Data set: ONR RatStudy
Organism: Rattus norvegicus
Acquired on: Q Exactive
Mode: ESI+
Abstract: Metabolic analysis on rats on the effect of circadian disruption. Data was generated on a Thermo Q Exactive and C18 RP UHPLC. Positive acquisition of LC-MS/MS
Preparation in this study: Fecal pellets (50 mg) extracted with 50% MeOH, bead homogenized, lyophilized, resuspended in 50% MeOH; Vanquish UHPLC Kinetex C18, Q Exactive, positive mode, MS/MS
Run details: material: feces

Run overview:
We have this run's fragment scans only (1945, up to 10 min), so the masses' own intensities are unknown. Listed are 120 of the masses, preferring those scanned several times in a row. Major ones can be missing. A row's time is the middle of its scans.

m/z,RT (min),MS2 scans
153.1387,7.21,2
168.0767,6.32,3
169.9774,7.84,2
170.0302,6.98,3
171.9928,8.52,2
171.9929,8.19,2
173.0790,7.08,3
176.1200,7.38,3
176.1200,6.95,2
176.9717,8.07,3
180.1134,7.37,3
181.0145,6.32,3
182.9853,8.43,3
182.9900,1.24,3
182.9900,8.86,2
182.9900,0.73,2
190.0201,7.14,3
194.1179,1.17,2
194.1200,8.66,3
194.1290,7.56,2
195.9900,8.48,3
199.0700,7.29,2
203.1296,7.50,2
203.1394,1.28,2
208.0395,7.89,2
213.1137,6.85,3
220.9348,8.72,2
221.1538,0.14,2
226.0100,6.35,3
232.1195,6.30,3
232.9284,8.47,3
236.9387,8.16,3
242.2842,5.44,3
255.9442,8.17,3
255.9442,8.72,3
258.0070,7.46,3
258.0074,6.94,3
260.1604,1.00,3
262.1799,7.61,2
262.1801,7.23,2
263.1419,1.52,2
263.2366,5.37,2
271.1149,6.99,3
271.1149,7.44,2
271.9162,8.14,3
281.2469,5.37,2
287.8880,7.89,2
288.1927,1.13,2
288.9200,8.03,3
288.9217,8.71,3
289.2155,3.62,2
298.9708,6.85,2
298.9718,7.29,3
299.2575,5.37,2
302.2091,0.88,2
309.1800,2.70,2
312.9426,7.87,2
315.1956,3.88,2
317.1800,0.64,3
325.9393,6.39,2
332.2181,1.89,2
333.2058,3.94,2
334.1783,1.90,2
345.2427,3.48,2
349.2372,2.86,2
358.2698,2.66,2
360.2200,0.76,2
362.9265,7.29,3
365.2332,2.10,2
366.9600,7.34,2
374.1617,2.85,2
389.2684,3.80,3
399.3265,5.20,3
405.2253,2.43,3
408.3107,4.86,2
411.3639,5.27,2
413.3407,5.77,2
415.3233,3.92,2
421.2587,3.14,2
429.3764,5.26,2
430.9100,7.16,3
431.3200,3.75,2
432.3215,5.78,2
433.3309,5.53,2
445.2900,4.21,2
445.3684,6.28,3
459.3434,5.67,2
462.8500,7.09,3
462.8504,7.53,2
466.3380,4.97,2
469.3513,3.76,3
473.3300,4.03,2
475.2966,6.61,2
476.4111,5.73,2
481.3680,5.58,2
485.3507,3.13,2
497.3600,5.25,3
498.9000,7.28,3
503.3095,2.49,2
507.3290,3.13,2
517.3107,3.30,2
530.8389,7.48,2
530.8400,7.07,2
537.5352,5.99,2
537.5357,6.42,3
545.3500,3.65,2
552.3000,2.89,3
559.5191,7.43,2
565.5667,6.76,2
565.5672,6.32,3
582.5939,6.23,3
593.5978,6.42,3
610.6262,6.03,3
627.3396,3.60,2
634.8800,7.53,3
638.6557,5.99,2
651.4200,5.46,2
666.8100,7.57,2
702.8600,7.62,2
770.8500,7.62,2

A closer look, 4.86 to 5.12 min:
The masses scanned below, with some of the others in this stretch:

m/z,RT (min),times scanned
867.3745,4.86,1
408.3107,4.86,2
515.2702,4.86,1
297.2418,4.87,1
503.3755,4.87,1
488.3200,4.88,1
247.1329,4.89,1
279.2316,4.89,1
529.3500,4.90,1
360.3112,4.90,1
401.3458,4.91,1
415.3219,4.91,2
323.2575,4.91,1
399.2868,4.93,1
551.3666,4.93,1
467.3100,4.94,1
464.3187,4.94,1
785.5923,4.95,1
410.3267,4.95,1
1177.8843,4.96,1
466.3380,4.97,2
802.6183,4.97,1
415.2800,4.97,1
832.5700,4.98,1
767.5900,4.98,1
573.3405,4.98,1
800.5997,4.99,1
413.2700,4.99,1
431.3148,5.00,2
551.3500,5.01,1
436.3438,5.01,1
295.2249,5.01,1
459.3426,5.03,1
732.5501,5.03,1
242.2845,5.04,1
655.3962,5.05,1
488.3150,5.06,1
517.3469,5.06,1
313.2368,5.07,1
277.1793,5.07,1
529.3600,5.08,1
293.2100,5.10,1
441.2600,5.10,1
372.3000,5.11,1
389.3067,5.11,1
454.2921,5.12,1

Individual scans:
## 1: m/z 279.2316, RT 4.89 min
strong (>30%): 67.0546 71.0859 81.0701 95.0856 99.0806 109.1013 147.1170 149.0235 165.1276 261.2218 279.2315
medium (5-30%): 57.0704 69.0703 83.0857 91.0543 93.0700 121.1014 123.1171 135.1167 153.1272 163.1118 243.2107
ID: Composition C18H31O2+; not identified further. Likely class: Fatty Acyls.
Peak assignments: 57.0704: C4H9+; 67.0546: C5H7+; 69.0703: C5H9+; 71.0859: C5H11+; 81.0701: C6H9+; 83.0857: C6H11+; 91.0543: C7H7+; 93.0700: C7H9+; 95.0856: C7H11+; 99.0806: C6H11O+; 109.1013: C8H13+; 121.1014: C9H13+; 123.1171: C9H15+; 135.1167: C10H15+; 147.1170: C11H15+; 153.1272: C10H17O+; 163.1118: C11H15O+; 165.1276: C11H17O+; 243.2107: C18H27+; 261.2218: C18H29O+; 279.2315: C18H31O2+ (precursor)

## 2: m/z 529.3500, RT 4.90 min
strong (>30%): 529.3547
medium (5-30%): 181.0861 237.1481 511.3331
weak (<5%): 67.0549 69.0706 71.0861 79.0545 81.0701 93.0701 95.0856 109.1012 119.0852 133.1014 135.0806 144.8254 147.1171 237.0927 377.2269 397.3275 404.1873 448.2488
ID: C30H50NaO6+; most likely C30H50O6 as [M+Na]+. No structure assigned. This scan alone may not settle the call.
Ranked candidates for C30H50O6 [M+Na]+: CC(C)=CCCC(C)(O)C1CCC(C)(C2CCC(C3(C)CCC(C4(C)C=CC(C(C)(C)O)O4)O3)O2)O1 (in silico): 5%; C=C(C)C1CCC(C)(C2CCC3(C)OC(C(=C)CCC(O)C4(C)CCC(C(C)(C)O)O4)CCC3O2)O1: 4%; C=C(C)C1CCC(C)(C2CCC3(C)OC(C(C)=CCC4OC(C(C)(C)O)CCC4(C)O)CCC3O2)O1: 3%; other: 88%
Peak assignments: 67.0549: C5H7+; 69.0706: C5H9+; 71.0861: C5H11+; 79.0545: C6H7+; 81.0701: C6H9+; 93.0701: C7H9+; 95.0856: C7H11+; 109.1012: C8H13+; 119.0852: C9H11+; 133.1014: C10H13+; 135.0806: C9H11O+; 147.1171: C11H15+; 181.0861: C10H13O3+; 237.0927: C16H13O2+; 237.1481: C14H21O3+; 397.3275: C22H46NaO4+; 529.3547: C30H50NaO6+ (precursor)

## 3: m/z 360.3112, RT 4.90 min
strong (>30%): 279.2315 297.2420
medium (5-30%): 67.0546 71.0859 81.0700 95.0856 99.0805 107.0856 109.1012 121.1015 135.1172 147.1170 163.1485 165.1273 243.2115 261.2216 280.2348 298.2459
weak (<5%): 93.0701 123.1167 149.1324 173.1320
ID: C20H42NO4+; most likely C20H38O4 as [M+NH4]+. No structure assigned. Likely class: Fatty Acyls.
Peak assignments: 67.0546: C5H7+; 71.0859: C5H11+; 81.0700: C6H9+; 93.0701: C7H9+; 95.0856: C7H11+; 99.0805: C6H11O+; 107.0856: C8H11+; 109.1012: C8H13+; 121.1015: C9H13+; 123.1167: C9H15+; 135.1172: C10H15+; 147.1170: C11H15+; 149.1324: C11H17+; 163.1485: C12H19+; 165.1273: C11H17O+; 173.1320: C13H17+; 243.2115: C18H27+; 261.2216: C18H29O+; 279.2315: C18H31O2+; 297.2420: C18H33O3+

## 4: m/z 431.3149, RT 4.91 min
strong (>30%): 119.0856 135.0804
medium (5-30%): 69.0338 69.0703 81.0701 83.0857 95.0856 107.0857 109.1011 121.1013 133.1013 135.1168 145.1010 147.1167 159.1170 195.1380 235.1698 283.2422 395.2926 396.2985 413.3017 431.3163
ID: Composition C27H43O4+; not identified further.
Peak assignments: 69.0338: C4H5O+; 69.0703: C5H9+; 81.0701: C6H9+; 83.0857: C6H11+; 95.0856: C7H11+; 107.0857: C8H11+; 109.1011: C8H13+; 119.0856: C9H11+; 121.1013: C9H13+; 133.1013: C10H13+; 135.0804: C9H11O+; 135.1168: C10H15+; 145.1010: C11H13+; 147.1167: C11H15+; 159.1170: C12H15+; 195.1380: C12H19O2+; 235.1698: C15H23O2+; 283.2422: C21H31+; 395.2926: C27H39O2+; 431.3163: C27H43O4+ (precursor)

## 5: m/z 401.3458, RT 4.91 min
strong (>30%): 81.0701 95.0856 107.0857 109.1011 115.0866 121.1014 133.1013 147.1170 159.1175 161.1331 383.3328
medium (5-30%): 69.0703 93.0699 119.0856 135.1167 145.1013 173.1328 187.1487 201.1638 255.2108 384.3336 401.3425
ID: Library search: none. Tentative formulas, best first: C24H49O2S+, score 0.21. By mass alone: 173.1328 C13H17+, 161.1331 C12H17+, 159.1175 C12H15+, 147.1170 C11H15+, 145.1013 C11H13+, 135.1167 C10H15+, 133.1013 C10H13+, 121.1014 C9H13+, 119.0856 C9H11+, 115.0866 C5H11N2O+, 109.1011 C8H13+, 107.0857 C8H11+, 95.0856 C7H11+, 93.0699 C7H9+, 81.0701 C6H9+, 69.0703 C5H9+.

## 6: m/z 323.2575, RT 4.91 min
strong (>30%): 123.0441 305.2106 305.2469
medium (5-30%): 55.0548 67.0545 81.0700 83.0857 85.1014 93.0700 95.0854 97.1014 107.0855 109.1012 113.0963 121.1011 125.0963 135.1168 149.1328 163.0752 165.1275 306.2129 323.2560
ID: Composition C20H35O3+; not identified further.
Peak assignments: 55.0548: C4H7+; 67.0545: C5H7+; 81.0700: C6H9+; 83.0857: C6H11+; 85.1014: C6H13+; 93.0700: C7H9+; 95.0854: C7H11+; 97.1014: C7H13+; 107.0855: C8H11+; 109.1012: C8H13+; 113.0963: C7H13O+; 121.1011: C9H13+; 123.0441: C7H7O2+; 125.0963: C8H13O+; 135.1168: C10H15+; 149.1328: C11H17+; 163.0752: C10H11O2+; 165.1275: C11H17O+; 305.2469: C20H33O2+; 323.2560: C20H35O3+ (precursor)

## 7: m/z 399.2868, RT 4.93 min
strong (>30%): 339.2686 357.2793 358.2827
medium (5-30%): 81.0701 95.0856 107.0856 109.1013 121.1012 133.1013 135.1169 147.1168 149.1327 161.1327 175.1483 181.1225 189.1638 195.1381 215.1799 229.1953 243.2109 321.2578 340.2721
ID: Composition C26H39O3+; not identified further. Likely class: Steroids and steroid derivatives.
Peak assignments: 81.0701: C6H9+; 95.0856: C7H11+; 107.0856: C8H11+; 109.1013: C8H13+; 121.1012: C9H13+; 133.1013: C10H13+; 135.1169: C10H15+; 147.1168: C11H15+; 149.1327: C11H17+; 161.1327: C12H17+; 175.1483: C13H19+; 181.1225: C11H17O2+; 189.1638: C14H21+; 195.1381: C12H19O2+; 215.1799: C16H23+; 229.1953: C17H25+; 243.2109: C18H27+; 321.2578: C24H33+; 339.2686: C24H35O+; 357.2793: C24H37O2+

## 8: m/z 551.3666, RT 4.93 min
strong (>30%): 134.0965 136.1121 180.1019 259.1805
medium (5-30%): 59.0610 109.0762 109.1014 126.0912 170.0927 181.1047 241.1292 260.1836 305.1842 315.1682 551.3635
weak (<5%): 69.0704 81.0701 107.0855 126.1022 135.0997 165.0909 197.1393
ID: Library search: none. No formula scored well. By mass alone: 136.1121 C9H14N+, 134.0965 C9H12N+, 109.1014 C8H13+, 109.0762 C6H9N2+, 59.0610 C2H7N2+.

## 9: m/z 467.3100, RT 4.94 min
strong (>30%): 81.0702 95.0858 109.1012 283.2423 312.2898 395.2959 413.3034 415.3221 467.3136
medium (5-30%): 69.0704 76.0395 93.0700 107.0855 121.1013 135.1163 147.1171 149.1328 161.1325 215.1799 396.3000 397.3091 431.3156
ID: Ion formula probably C28H44NaO4+. This scan alone may not settle the call.
Peak assignments: 69.0704: C5H9+; 81.0702: C6H9+; 93.0700: C7H9+; 95.0858: C7H11+; 107.0855: C8H11+; 109.1012: C8H13+; 121.1013: C9H13+; 135.1163: C10H15+; 147.1171: C11H15+; 149.1328: C11H17+; 161.1325: C12H17+; 215.1799: C16H23+; 283.2423: C21H31+; 395.2959: C27H39O2+; 415.3221: C27H43O3+; 467.3136: C28H44NaO4+ (precursor)

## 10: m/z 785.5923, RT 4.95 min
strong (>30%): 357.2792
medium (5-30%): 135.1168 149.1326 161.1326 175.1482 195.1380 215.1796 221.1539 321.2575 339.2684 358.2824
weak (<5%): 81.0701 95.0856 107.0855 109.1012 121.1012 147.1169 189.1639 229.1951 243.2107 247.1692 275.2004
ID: Composition C48H81O8+; not identified further. Likely class: Steroids and steroid derivatives.
Peak assignments: 81.0701: C6H9+; 95.0856: C7H11+; 135.1168: C10H15+; 147.1169: C11H15+; 149.1326: C11H17+; 161.1326: C12H17+; 175.1482: C13H19+; 195.1380: C12H19O2+; 215.1796: C16H23+; 221.1539: C14H21O2+; 229.1951: C17H25+; 243.2107: C18H27+; 247.1692: C16H23O2+; 321.2575: C24H33+; 339.2684: C24H35O+; 357.2792: C24H37O2+

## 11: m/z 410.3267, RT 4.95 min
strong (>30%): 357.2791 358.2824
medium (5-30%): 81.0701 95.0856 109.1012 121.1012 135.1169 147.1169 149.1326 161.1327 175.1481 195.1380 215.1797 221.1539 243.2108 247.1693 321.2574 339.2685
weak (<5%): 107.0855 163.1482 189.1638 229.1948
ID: Putatively Deoxycholic acid (C24H40O4, [M+NH4]+): CC(CCC(=O)O)C1CCC2C3CCC4CC(O)CCC4(C)C3CC(O)C12C Ambiguous: ChenoDeoxyCholic acid (CC(CCC(=O)O)C1CCC2C3C(O)CC4CC(O)CCC4(C)C3CCC12C) fits too. Class: Lipids and lipid-like molecules > Steroids and steroid derivatives.
Peak assignments: 81.0701: C6H9+; 95.0856: C7H11+; 107.0855: C8H11+; 109.1012: C8H13+; 121.1012: C9H13+; 135.1169: C10H15+; 147.1169: C11H15+; 149.1326: C11H17+; 161.1327: C12H17+; 163.1482: C12H19+; 175.1481: C13H19+; 189.1638: C14H21+; 195.1380: C12H19O2+; 215.1797: C16H23+; 221.1539: C14H21O2+; 321.2574: C24H33+; 339.2685: C24H35O+; 357.2791: C24H37O2+

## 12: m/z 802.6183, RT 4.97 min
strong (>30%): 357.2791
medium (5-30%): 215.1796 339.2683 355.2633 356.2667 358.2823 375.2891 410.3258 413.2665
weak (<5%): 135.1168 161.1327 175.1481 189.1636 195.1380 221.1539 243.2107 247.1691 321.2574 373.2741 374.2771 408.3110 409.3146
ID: Comes out with scan 11, and together they fit one molecule, C24H40O4, as [M+NH4]+ there and [2M+NH4]+ here. That would make the ion C48H84NO8+.
Peak assignments: 135.1168: C10H15+; 195.1380: C12H19O2+; 215.1796: C16H23+; 339.2683: C24H35O+; 355.2633: C24H35O2+; 357.2791: C24H37O2+; 375.2891: C24H39O3+; 409.3146: C21H45O7+; 410.3258: C24H44NO4+; 413.2665: C26H37O4+

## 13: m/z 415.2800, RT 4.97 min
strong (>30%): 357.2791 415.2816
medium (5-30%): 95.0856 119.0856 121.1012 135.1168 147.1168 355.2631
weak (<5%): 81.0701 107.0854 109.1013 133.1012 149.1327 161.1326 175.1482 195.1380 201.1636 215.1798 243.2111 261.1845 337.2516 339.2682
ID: Comes out with scan 11, and the two masses fit one molecule, C24H40O4, as [M+NH4]+ there and [M+Na]+ here. Without that clue: Likely ChenoDeoxyCholic acid, CC(CCC(=O)O)C1CCC2C3C(O)CC4CC(O)CCC4(C)C3CCC12C or a close isomer (C24H40O4, [M+Na]+). Likely class: Steroids and steroid derivatives.
Peak assignments: 81.0701: C6H9+; 95.0856: C7H11+; 107.0854: C8H11+; 109.1013: C8H13+; 119.0856: C9H11+; 121.1012: C9H13+; 133.1012: C10H13+; 135.1168: C10H15+; 147.1168: C11H15+; 149.1327: C11H17+; 161.1326: C12H17+; 175.1482: C13H19+; 195.1380: C12H19O2+; 201.1636: C15H21+; 215.1798: C16H23+; 243.2111: C18H27+; 415.2816: C24H40NaO4+ (precursor)

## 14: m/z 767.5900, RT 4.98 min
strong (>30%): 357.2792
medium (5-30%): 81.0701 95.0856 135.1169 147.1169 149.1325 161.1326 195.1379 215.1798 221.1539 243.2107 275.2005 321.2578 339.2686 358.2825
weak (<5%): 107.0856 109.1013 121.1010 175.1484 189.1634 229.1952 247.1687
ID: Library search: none. No formula scored well. By mass alone: 161.1326 C12H17+, 149.1325 C11H17+, 147.1169 C11H15+, 135.1169 C10H15+, 95.0856 C7H11+, 81.0701 C6H9+.

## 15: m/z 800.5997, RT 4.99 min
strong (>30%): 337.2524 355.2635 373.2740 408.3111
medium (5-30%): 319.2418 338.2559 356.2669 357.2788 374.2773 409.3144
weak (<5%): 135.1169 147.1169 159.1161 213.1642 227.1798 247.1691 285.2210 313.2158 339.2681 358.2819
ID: Ion formula probably C48H82NO8+. This ion alone may not settle the call.
Peak assignments: 213.1642: C16H21+; 319.2418: C24H31+; 337.2524: C24H33O+; 355.2635: C24H35O2+; 357.2788: C24H37O2+; 373.2740: C24H37O3+; 408.3111: C24H42NO4+

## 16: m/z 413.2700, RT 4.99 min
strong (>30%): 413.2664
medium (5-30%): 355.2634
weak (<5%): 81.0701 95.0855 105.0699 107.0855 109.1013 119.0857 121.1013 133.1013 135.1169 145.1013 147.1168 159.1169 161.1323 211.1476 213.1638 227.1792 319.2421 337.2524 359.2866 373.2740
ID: Ion C26H37O4+; neutral C26H36O4, RDBE 9; structure open.
Peak assignments: 81.0701: C6H9+; 95.0855: C7H11+; 105.0699: C8H9+; 107.0855: C8H11+; 109.1013: C8H13+; 119.0857: C9H11+; 121.1013: C9H13+; 133.1013: C10H13+; 135.1169: C10H15+; 145.1013: C11H13+; 147.1168: C11H15+; 159.1169: C12H15+; 161.1323: C12H17+; 211.1476: C16H19+; 213.1638: C16H21+; 227.1792: C17H23+; 319.2421: C24H31+; 337.2524: C24H33O+; 355.2634: C24H35O2+; 413.2664: C26H37O4+ (precursor)

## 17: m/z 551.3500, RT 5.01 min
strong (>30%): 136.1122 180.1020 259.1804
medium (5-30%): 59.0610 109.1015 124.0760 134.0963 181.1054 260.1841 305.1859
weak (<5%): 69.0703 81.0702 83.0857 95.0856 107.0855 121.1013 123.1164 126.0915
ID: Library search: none. Tentative formulas, best first: C30H51N2O5S+, score 0.09. By mass alone: 136.1122 C9H14N+, 134.0963 C9H12N+, 109.1015 C8H13+, 59.0610 C2H7N2+.

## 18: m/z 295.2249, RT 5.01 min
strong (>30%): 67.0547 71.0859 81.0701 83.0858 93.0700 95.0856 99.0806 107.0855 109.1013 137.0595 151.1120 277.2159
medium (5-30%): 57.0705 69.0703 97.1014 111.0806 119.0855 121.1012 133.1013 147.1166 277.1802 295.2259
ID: Composition C18H31O3+; not identified further.
Peak assignments: 57.0705: C4H9+; 67.0547: C5H7+; 69.0703: C5H9+; 71.0859: C5H11+; 81.0701: C6H9+; 83.0858: C6H11+; 93.0700: C7H9+; 95.0856: C7H11+; 97.1014: C7H13+; 99.0806: C6H11O+; 107.0855: C8H11+; 109.1013: C8H13+; 111.0806: C7H11O+; 119.0855: C9H11+; 121.1012: C9H13+; 133.1013: C10H13+; 137.0595: C8H9O2+; 147.1166: C11H15+; 151.1120: C10H15O+; 277.2159: C18H29O2+; 295.2259: C18H31O3+ (precursor)

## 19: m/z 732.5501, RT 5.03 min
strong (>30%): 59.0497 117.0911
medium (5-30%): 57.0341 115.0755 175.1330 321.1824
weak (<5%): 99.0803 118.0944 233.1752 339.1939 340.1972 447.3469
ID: C36H74O13, seen as [M+NH4]+; assigned to PPG (12), CC(O)COC(C)COC(C)COC(C)COC(C)COC(C)COC(C)COC(C)COC(C)COC(C)COC(C)COC(C)CO. Likely class: Organooxygen compounds.
Ranked candidates for C36H74O13 [M+NH4]+: PPG (12), CC(O)COC(C)COC(C)COC(C)COC(C)COC(C)COC(C)COC(C)COC(C)COC(C)COC(C)COC(C)CO: 95%; other: 5%
Peak assignments: 57.0341: C3H5O+; 59.0497: C3H7O+; 115.0755: C6H11O2+; 117.0911: C6H13O2+; 175.1330: C9H19O3+; 339.1939: C22H27O3+

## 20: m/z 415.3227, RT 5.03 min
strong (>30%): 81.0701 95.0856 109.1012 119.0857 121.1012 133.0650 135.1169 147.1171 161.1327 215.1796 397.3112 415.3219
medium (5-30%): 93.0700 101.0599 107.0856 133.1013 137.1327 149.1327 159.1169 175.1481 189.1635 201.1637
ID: Composition C27H43O3+; not identified further.
Peak assignments: 81.0701: C6H9+; 93.0700: C7H9+; 95.0856: C7H11+; 101.0599: C5H9O2+; 107.0856: C8H11+; 109.1012: C8H13+; 119.0857: C9H11+; 121.1012: C9H13+; 133.0650: C9H9O+; 133.1013: C10H13+; 135.1169: C10H15+; 137.1327: C10H17+; 147.1171: C11H15+; 149.1327: C11H17+; 159.1169: C12H15+; 161.1327: C12H17+; 175.1481: C13H19+; 189.1635: C14H21+; 201.1637: C15H21+; 215.1796: C16H23+; 397.3112: C27H41O2+; 415.3219: C27H43O3+ (precursor)

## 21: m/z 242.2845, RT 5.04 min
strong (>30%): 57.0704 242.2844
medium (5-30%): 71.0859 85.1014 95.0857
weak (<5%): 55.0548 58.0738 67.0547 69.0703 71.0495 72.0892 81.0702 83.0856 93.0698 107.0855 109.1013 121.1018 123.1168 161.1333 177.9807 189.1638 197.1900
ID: Composition C16H36N+; not identified further. Likely class: Organonitrogen compounds.
Peak assignments: 57.0704: C4H9+; 69.0703: C5H9+; 71.0859: C5H11+; 83.0856: C6H11+; 85.1014: C6H13+; 242.2844: C16H36N+ (precursor)

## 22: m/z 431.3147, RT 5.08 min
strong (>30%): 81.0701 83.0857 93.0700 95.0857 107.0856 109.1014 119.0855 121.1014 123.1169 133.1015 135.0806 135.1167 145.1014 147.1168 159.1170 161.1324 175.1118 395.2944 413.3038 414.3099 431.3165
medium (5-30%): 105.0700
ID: Composition C27H43O4+; not identified further. Likely class: Steroids and steroid derivatives.
Peak assignments: 81.0701: C6H9+; 83.0857: C6H11+; 93.0700: C7H9+; 95.0857: C7H11+; 105.0700: C8H9+; 107.0856: C8H11+; 109.1014: C8H13+; 119.0855: C9H11+; 121.1014: C9H13+; 123.1169: C9H15+; 133.1015: C10H13+; 135.0806: C9H11O+; 135.1167: C10H15+; 145.1014: C11H13+; 147.1168: C11H15+; 159.1170: C12H15+; 161.1324: C12H17+; 175.1118: C12H15O+; 395.2944: C27H39O2+; 413.3038: C27H41O3+; 431.3165: C27H43O4+ (precursor)

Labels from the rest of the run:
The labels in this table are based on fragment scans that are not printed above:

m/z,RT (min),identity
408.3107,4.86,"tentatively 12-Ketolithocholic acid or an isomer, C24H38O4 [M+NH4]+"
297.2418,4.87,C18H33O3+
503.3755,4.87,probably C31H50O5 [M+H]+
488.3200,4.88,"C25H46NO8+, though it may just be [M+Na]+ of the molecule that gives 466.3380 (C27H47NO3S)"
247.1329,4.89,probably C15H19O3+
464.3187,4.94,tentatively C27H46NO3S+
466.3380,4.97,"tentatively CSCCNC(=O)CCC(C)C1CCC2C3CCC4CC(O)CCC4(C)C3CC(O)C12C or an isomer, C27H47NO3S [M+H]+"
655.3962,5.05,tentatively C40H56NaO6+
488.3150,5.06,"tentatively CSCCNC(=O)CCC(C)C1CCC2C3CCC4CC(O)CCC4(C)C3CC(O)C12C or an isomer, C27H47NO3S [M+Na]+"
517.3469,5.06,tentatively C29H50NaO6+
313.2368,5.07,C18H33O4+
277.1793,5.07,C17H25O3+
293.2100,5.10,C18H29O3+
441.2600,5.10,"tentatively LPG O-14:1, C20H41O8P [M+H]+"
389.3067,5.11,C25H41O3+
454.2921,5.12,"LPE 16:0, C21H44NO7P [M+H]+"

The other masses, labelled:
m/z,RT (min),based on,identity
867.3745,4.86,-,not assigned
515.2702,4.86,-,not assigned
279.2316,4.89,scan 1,C18H31O2+
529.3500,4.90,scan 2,probably C30H50O6 [M+Na]+
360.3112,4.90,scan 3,probably C20H38O4 [M+NH4]+
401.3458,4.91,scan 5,not assigned
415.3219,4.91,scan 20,C27H43O3+
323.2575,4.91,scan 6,C20H35O3+
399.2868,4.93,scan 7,C26H39O3+
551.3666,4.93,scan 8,not assigned
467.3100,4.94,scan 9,tentatively C28H44NaO4+
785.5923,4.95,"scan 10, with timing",probably [2M+H]+ of the molecule that gives 410.3267 (putatively Deoxycholic acid or an isomer)
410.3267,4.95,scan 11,"putatively Deoxycholic acid or an isomer, C24H40O4 [M+NH4]+"
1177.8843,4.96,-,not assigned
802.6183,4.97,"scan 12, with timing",probably [2M+NH4]+ of the molecule that gives 410.3267 (putatively Deoxycholic acid or an isomer)
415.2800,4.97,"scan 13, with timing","likely ChenoDeoxyCholic acid or an isomer, C24H40O4 [M+Na]+, though it may just be [M+Na]+ of the molecule that gives 410.3267 (putatively Deoxycholic acid or an isomer)"
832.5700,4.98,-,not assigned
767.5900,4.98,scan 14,not assigned
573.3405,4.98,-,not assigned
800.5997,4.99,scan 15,tentatively C48H82NO8+
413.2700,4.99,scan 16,C26H37O4+
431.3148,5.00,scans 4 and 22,C27H43O4+
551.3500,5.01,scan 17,not assigned
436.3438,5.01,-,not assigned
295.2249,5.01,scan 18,C18H31O3+
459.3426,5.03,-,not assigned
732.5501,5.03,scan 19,"PPG (12), C36H74O13 [M+NH4]+, usually a lab contaminant"
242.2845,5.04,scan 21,C16H36N+
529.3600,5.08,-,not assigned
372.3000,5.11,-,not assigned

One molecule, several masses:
- At 4.95 min, 3 masses probably come from one molecule, putatively Deoxycholic acid or an isomer (C24H40O4): 410.3267 [M+NH4]+, 785.5923 [2M+H]+ and 802.6183 [2M+NH4]+.